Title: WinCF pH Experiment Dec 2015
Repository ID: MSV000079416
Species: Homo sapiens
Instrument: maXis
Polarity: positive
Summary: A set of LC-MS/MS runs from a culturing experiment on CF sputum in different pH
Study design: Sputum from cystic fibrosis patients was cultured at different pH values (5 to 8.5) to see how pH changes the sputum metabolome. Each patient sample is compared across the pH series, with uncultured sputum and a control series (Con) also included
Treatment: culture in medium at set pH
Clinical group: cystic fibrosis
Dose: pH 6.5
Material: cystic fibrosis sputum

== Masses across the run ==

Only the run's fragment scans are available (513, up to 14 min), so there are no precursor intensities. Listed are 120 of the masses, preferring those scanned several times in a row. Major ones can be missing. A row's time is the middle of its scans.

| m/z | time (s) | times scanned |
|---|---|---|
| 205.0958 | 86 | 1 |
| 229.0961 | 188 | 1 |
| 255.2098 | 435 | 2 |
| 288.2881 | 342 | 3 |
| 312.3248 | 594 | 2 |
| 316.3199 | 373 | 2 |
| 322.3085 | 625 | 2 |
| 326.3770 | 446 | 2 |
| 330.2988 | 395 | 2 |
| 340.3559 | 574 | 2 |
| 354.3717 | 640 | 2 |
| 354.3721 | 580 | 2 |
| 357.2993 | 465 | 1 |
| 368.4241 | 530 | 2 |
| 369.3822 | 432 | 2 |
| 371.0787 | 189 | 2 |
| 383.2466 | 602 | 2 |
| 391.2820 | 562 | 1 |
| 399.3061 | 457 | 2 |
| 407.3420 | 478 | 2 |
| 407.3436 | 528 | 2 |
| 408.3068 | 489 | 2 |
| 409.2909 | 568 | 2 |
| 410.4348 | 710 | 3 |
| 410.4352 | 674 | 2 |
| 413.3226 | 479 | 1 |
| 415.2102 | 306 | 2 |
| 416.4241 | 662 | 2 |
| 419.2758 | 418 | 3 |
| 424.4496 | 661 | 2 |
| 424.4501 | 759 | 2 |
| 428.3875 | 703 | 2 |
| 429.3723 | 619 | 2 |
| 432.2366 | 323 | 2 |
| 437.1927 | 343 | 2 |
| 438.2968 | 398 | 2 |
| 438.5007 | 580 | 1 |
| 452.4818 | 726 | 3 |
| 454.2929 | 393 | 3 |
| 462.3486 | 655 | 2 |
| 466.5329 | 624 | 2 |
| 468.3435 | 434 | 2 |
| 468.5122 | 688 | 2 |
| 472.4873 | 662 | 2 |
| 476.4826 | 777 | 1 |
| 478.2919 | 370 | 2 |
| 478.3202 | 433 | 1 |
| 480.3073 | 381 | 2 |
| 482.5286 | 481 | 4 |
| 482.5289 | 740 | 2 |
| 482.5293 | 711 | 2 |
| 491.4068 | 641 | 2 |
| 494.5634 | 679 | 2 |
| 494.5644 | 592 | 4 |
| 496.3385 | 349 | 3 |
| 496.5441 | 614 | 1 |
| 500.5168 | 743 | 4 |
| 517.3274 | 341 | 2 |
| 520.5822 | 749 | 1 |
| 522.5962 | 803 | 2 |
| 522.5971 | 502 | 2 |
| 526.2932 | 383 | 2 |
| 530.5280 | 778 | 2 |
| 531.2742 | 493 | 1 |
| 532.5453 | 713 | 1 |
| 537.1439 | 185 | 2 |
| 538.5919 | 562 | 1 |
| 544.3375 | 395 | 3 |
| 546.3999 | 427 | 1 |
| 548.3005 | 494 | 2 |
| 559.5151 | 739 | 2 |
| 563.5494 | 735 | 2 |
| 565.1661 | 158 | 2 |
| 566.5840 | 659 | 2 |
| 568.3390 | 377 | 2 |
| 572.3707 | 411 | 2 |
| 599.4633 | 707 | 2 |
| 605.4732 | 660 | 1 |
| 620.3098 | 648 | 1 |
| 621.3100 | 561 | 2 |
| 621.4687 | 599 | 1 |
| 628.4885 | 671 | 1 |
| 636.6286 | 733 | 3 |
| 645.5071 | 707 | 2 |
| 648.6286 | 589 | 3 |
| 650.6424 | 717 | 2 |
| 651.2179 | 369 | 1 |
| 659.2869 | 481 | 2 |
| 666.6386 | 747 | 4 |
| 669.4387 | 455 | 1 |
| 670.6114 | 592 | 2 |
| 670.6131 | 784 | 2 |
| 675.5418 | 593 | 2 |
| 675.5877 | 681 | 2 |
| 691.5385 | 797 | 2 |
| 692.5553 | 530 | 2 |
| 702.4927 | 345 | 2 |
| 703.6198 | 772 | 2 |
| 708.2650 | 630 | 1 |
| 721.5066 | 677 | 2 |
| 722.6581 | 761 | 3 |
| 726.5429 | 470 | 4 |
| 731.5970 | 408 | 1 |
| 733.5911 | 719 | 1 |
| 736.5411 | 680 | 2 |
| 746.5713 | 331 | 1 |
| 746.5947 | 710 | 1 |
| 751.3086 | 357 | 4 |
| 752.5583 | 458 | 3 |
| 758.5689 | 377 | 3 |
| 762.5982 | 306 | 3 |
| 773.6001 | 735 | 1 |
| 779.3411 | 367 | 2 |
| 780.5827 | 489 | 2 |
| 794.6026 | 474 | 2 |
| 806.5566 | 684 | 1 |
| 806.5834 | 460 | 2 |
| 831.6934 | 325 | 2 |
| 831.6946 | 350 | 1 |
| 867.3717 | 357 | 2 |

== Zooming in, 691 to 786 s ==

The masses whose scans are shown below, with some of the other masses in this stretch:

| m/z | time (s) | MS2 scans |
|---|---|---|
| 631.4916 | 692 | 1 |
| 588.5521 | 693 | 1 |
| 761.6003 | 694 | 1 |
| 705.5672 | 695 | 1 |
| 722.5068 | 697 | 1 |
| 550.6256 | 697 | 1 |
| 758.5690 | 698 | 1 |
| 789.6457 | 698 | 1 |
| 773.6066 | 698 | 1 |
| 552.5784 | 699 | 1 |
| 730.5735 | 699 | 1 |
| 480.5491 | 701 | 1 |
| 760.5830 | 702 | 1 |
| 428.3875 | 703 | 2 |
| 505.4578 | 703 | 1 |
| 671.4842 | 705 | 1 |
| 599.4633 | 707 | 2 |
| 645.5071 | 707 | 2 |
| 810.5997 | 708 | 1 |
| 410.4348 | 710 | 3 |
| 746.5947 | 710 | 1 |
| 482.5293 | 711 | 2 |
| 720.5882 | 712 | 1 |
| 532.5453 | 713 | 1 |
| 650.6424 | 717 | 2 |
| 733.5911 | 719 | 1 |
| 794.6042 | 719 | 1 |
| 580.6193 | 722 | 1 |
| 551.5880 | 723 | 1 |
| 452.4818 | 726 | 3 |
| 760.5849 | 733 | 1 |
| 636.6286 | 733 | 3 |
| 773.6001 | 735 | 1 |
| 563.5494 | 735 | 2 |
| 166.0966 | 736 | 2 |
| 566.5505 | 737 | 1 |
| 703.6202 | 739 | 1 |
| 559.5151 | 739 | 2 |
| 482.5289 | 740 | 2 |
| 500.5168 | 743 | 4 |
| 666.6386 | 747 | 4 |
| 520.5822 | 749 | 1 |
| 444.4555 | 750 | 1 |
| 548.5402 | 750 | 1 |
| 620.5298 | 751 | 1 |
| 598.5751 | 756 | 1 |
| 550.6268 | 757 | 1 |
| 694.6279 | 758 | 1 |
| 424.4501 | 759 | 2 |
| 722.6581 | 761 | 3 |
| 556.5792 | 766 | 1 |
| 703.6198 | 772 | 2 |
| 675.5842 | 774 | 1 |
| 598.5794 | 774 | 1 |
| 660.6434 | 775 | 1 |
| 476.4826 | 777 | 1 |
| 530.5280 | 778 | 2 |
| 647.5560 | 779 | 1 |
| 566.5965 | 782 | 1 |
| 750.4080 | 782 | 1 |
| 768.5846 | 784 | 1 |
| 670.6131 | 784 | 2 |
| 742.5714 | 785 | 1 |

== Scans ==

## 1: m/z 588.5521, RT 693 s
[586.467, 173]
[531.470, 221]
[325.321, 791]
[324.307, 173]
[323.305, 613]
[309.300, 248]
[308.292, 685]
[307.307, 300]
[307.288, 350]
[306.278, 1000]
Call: Tentative composition C38H71N2O2+. What was isolated is the M+1 isotope of that ion.

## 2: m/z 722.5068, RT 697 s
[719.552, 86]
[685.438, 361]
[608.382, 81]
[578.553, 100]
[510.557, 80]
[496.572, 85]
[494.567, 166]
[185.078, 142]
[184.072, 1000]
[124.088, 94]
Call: Tentative composition C41H73NO7P+.

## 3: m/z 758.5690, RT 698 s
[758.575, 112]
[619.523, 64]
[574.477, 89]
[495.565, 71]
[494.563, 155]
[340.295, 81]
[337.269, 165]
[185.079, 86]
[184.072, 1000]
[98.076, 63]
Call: [M+H]+ of PC 34:2, C42H80NO8P (rule-based lipid annotation). Only the total of carbons and double bonds is known.
Fragment ions: 758.575 precursor; 494.563 C34H72N+

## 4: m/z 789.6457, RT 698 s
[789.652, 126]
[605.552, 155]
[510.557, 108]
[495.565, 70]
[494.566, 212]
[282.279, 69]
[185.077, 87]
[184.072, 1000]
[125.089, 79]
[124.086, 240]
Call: A weak lead: PC O-36:2, C44H86NO7P, [M+NH4]+.
Fragment ions: 789.652 precursor; 510.557 C34H72NO+; 494.566 C34H72N+; 282.279 C18H36NO+

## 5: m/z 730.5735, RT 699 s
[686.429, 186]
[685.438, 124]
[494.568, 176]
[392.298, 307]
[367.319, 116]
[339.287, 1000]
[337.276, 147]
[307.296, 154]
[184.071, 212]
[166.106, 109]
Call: Tentative composition C41H81NO7P+.
Fragment ions: 494.568 C34H72N+; 367.319 C23H43O3+; 339.287 C21H39O3+; 337.276 C24H35N+•; 166.106 C6H16NO4+

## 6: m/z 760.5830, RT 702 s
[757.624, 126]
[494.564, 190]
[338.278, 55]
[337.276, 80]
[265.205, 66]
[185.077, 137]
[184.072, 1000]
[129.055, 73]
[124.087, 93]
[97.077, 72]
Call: PC 34:1, C42H82NO8P, [M+H]+; phosphatidylcholine by its class-specific fragments.
Fragment ions: 494.564 C34H72N+; 338.278 C17H41NO3P+; 129.055 C6H9O3+

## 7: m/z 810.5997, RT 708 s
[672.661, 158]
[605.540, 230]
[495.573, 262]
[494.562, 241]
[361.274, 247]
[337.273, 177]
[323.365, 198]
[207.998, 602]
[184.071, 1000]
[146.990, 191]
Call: [M+H]+ of PC 38:4, C46H84NO8P (rule-based lipid annotation).
Fragment ions: 494.562 C34H72N+; 337.273 C21H37O3+; 323.365 C23H47+

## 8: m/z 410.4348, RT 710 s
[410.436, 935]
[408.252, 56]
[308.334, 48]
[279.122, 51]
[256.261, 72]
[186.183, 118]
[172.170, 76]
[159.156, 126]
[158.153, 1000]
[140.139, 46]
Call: Tentative composition C27H56NO+. This scan alone may not settle the call.
Fragment ions: 410.436 precursor; 172.170 C10H22NO+; 158.153 C9H20NO+

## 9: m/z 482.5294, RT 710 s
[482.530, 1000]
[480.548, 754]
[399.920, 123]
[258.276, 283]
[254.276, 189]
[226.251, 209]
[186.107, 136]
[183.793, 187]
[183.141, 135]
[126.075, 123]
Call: No confident formula. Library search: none.

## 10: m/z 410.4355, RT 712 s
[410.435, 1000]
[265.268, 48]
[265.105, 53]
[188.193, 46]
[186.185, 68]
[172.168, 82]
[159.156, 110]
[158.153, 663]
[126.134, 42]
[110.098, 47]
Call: Tentative composition C27H56NO+. This scan alone may not settle the call.
Fragment ions: 410.435 precursor; 186.185 C11H24NO+; 158.153 C9H20NO+

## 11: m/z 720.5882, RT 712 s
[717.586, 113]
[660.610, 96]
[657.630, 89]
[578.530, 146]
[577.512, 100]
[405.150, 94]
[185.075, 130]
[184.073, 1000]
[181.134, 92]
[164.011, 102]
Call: Tentative composition C40H83NO7P+.
Fragment ions: 164.011 C4H7NO4P+

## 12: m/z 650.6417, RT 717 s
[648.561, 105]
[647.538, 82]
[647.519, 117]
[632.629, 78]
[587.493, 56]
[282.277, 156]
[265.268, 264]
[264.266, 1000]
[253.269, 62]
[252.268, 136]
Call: ceramide; Cer 18:1;O2/24:0; C42H83NO3; [M+H]+. Double-bond positions are not determined.
Fragment ions: 632.629 C42H82NO2+ loss of H2O; 282.277 C18H36NO+; 264.266 C18H34N+; 252.268 C17H34N+

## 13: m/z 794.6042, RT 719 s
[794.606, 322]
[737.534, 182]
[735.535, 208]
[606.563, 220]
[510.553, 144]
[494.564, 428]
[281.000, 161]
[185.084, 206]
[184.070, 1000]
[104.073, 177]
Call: Tentative composition C46H85NO7P+. This scan alone may not settle the call.

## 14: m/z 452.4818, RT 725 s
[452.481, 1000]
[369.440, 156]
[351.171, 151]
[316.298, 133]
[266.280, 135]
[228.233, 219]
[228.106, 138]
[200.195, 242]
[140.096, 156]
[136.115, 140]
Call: Tentative composition C30H62NO+. This scan alone may not settle the call. Much of the strong signal is not assigned to this ion.

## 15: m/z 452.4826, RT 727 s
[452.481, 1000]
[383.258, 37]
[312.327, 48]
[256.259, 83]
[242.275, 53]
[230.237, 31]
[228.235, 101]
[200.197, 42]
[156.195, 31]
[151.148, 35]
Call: Tentative composition C30H62NO+. This scan alone may not settle the call.

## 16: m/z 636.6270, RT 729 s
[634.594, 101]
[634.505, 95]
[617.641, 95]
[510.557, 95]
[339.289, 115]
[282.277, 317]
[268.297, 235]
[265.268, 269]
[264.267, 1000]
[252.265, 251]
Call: Fragments are those of a ceramide. Mass fits Cer 18:1;O2/23:0, C41H81NO3, as [M+H]+.
Fragment ions: 510.557 C34H72NO+; 339.289 C21H39O3+; 282.277 C18H36NO+; 268.297 C18H38N+; 264.267 C18H34N+

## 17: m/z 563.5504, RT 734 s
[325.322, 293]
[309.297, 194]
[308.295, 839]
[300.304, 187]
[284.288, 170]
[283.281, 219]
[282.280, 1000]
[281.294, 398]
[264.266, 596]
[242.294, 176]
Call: Possibly a dimer of the ion at 282.280. Formula candidates: C36H71N2O2+ 0.23. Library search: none.

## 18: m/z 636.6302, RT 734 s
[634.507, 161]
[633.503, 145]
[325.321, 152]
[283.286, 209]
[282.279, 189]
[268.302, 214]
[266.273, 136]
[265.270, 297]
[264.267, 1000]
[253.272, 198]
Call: Tentative composition C41H82NO3+. This scan alone may not settle the call.

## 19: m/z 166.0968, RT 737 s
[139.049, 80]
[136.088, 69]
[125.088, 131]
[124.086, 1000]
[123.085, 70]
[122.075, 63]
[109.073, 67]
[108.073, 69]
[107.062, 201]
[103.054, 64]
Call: Ion C8H12N3O+, likely [M+H]+ of C8H11N3O; structure open. This scan alone may not settle the call.
Fragment ions: 124.086 C6H10N3+ loss of C2H2O

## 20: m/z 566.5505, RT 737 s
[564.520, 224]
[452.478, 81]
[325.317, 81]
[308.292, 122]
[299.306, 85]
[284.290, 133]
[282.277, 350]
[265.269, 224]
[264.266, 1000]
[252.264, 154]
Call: [M+H]+ of Cer 18:1;O2/18:0, C36H71NO3 (rule-based lipid annotation).
Fragment ions: 452.478 C30H62NO+; 308.292 C20H38NO+; 282.277 C18H36NO+; 264.266 C18H34N+

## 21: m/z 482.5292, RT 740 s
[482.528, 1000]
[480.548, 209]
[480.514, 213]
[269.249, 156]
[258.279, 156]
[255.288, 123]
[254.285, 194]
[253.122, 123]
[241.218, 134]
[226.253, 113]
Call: Tentative composition C32H68NO+. This scan alone may not settle the call.

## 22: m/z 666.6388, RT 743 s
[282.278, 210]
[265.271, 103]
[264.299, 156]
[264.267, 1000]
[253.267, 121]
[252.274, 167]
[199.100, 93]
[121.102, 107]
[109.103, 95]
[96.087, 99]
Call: A weak lead: Cer 42:1;O3, C42H83NO4, [M+H]+.
Fragment ions: 282.278 C18H36NO+; 264.267 C18H34N+; 121.102 C9H13+

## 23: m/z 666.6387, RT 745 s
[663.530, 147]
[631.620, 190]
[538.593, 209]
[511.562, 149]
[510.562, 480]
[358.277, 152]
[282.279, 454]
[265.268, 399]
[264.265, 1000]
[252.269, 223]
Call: Tentative composition C42H84NO4+.

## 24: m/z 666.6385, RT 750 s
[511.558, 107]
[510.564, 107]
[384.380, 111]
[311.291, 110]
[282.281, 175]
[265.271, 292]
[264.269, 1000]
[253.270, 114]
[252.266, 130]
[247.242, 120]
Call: Probably Cer 42:1;O3, C42H83NO4, as [M+H]+.
Fragment ions: 384.380 C24H50NO2+; 264.269 C18H34N+; 247.242 C18H31+

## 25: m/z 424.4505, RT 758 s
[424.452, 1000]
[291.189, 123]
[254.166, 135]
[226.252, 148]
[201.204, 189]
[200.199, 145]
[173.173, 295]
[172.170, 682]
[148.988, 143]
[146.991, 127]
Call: Tentative composition C28H58NO+. This scan alone may not settle the call.

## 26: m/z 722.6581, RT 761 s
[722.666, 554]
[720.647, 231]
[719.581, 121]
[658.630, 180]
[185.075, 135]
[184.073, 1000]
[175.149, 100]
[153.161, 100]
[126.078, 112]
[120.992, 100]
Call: No confident formula. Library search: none.

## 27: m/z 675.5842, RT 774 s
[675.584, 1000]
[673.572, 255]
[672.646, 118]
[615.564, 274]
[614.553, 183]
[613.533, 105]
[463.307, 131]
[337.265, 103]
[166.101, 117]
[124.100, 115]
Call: Neutral losses: C2H4O2 to 615.564. No confident formula. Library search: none.

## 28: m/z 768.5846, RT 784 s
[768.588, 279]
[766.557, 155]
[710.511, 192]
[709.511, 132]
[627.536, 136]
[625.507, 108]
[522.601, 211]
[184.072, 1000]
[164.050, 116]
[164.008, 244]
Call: Tentative composition C44H83NO7P+. Likely class: Glycerophospholipids.
Fragment ions: 768.588 precursor; 710.511 C40H73NO7P+ loss of C4H10; 709.511 C41H74O7P+ loss of C3H9N; 627.536 C41H71O4+

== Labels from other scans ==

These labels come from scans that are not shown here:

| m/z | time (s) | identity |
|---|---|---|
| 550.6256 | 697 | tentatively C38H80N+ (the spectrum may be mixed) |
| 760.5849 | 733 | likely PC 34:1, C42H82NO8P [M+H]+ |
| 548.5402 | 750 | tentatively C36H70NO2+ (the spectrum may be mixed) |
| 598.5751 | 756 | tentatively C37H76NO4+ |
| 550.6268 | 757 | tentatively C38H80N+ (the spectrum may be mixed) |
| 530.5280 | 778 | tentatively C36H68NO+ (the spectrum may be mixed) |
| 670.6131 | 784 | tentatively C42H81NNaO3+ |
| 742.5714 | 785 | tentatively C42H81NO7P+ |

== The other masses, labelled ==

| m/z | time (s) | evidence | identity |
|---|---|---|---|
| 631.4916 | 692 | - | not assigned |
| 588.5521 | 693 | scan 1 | perhaps an isotope peak of C38H71N2O2+ |
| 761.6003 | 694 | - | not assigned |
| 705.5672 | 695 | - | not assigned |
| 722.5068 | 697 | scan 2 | tentatively C41H73NO7P+ |
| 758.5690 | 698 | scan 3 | PC 34:2, C42H80NO8P [M+H]+ |
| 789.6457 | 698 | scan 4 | tentatively PC O-36:2, C44H86NO7P [M+NH4]+ |
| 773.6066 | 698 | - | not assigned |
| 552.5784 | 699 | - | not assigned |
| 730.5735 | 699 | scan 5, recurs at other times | tentatively C41H81NO7P+ (perhaps background, or a peak's tail) |
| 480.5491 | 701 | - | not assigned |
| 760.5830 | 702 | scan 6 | PC 34:1, C42H82NO8P [M+H]+ |
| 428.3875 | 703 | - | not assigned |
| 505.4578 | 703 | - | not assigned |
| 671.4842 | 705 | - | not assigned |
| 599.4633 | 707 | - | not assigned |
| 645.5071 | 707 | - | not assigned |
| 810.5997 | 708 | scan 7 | PC 38:4, C46H84NO8P [M+H]+ |
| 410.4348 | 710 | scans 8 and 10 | tentatively C27H56NO+ |
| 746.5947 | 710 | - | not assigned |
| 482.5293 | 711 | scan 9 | not assigned |
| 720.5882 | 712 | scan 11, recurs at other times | tentatively C40H83NO7P+ (perhaps background, or a peak's tail) |
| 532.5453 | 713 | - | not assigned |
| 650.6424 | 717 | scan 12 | Cer 18:1;O2/24:0, C42H83NO3 [M+H]+ |
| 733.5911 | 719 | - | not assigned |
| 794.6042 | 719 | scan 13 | tentatively C46H85NO7P+ |
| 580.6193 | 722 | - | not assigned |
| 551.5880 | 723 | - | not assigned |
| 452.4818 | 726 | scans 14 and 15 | tentatively C30H62NO+ (the spectrum may be mixed) |
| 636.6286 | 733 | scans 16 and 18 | Cer 18:1;O2/23:0, C41H81NO3 [M+H]+ |
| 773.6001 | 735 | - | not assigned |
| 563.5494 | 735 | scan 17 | not assigned |
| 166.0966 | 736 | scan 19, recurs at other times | probably C8H11N3O [M+H]+ (perhaps background, or a peak's tail) |
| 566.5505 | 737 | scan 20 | Cer 18:1;O2/18:0, C36H71NO3 [M+H]+ |
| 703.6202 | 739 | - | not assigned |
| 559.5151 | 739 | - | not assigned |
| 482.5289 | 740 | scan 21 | tentatively C32H68NO+ |
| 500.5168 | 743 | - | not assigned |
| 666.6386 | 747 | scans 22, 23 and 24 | likely Cer 42:1;O3, C42H83NO4 [M+H]+ |
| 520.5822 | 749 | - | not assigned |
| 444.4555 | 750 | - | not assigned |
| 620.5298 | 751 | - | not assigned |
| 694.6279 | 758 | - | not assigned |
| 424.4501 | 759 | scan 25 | tentatively C28H58NO+ |
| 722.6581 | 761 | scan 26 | not assigned |
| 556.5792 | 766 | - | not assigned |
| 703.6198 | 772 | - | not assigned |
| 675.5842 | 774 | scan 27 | not assigned |
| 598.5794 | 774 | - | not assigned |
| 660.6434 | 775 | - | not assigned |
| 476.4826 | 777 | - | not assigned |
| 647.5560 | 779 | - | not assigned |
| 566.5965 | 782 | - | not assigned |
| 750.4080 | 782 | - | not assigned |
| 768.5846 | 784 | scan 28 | tentatively C44H83NO7P+ |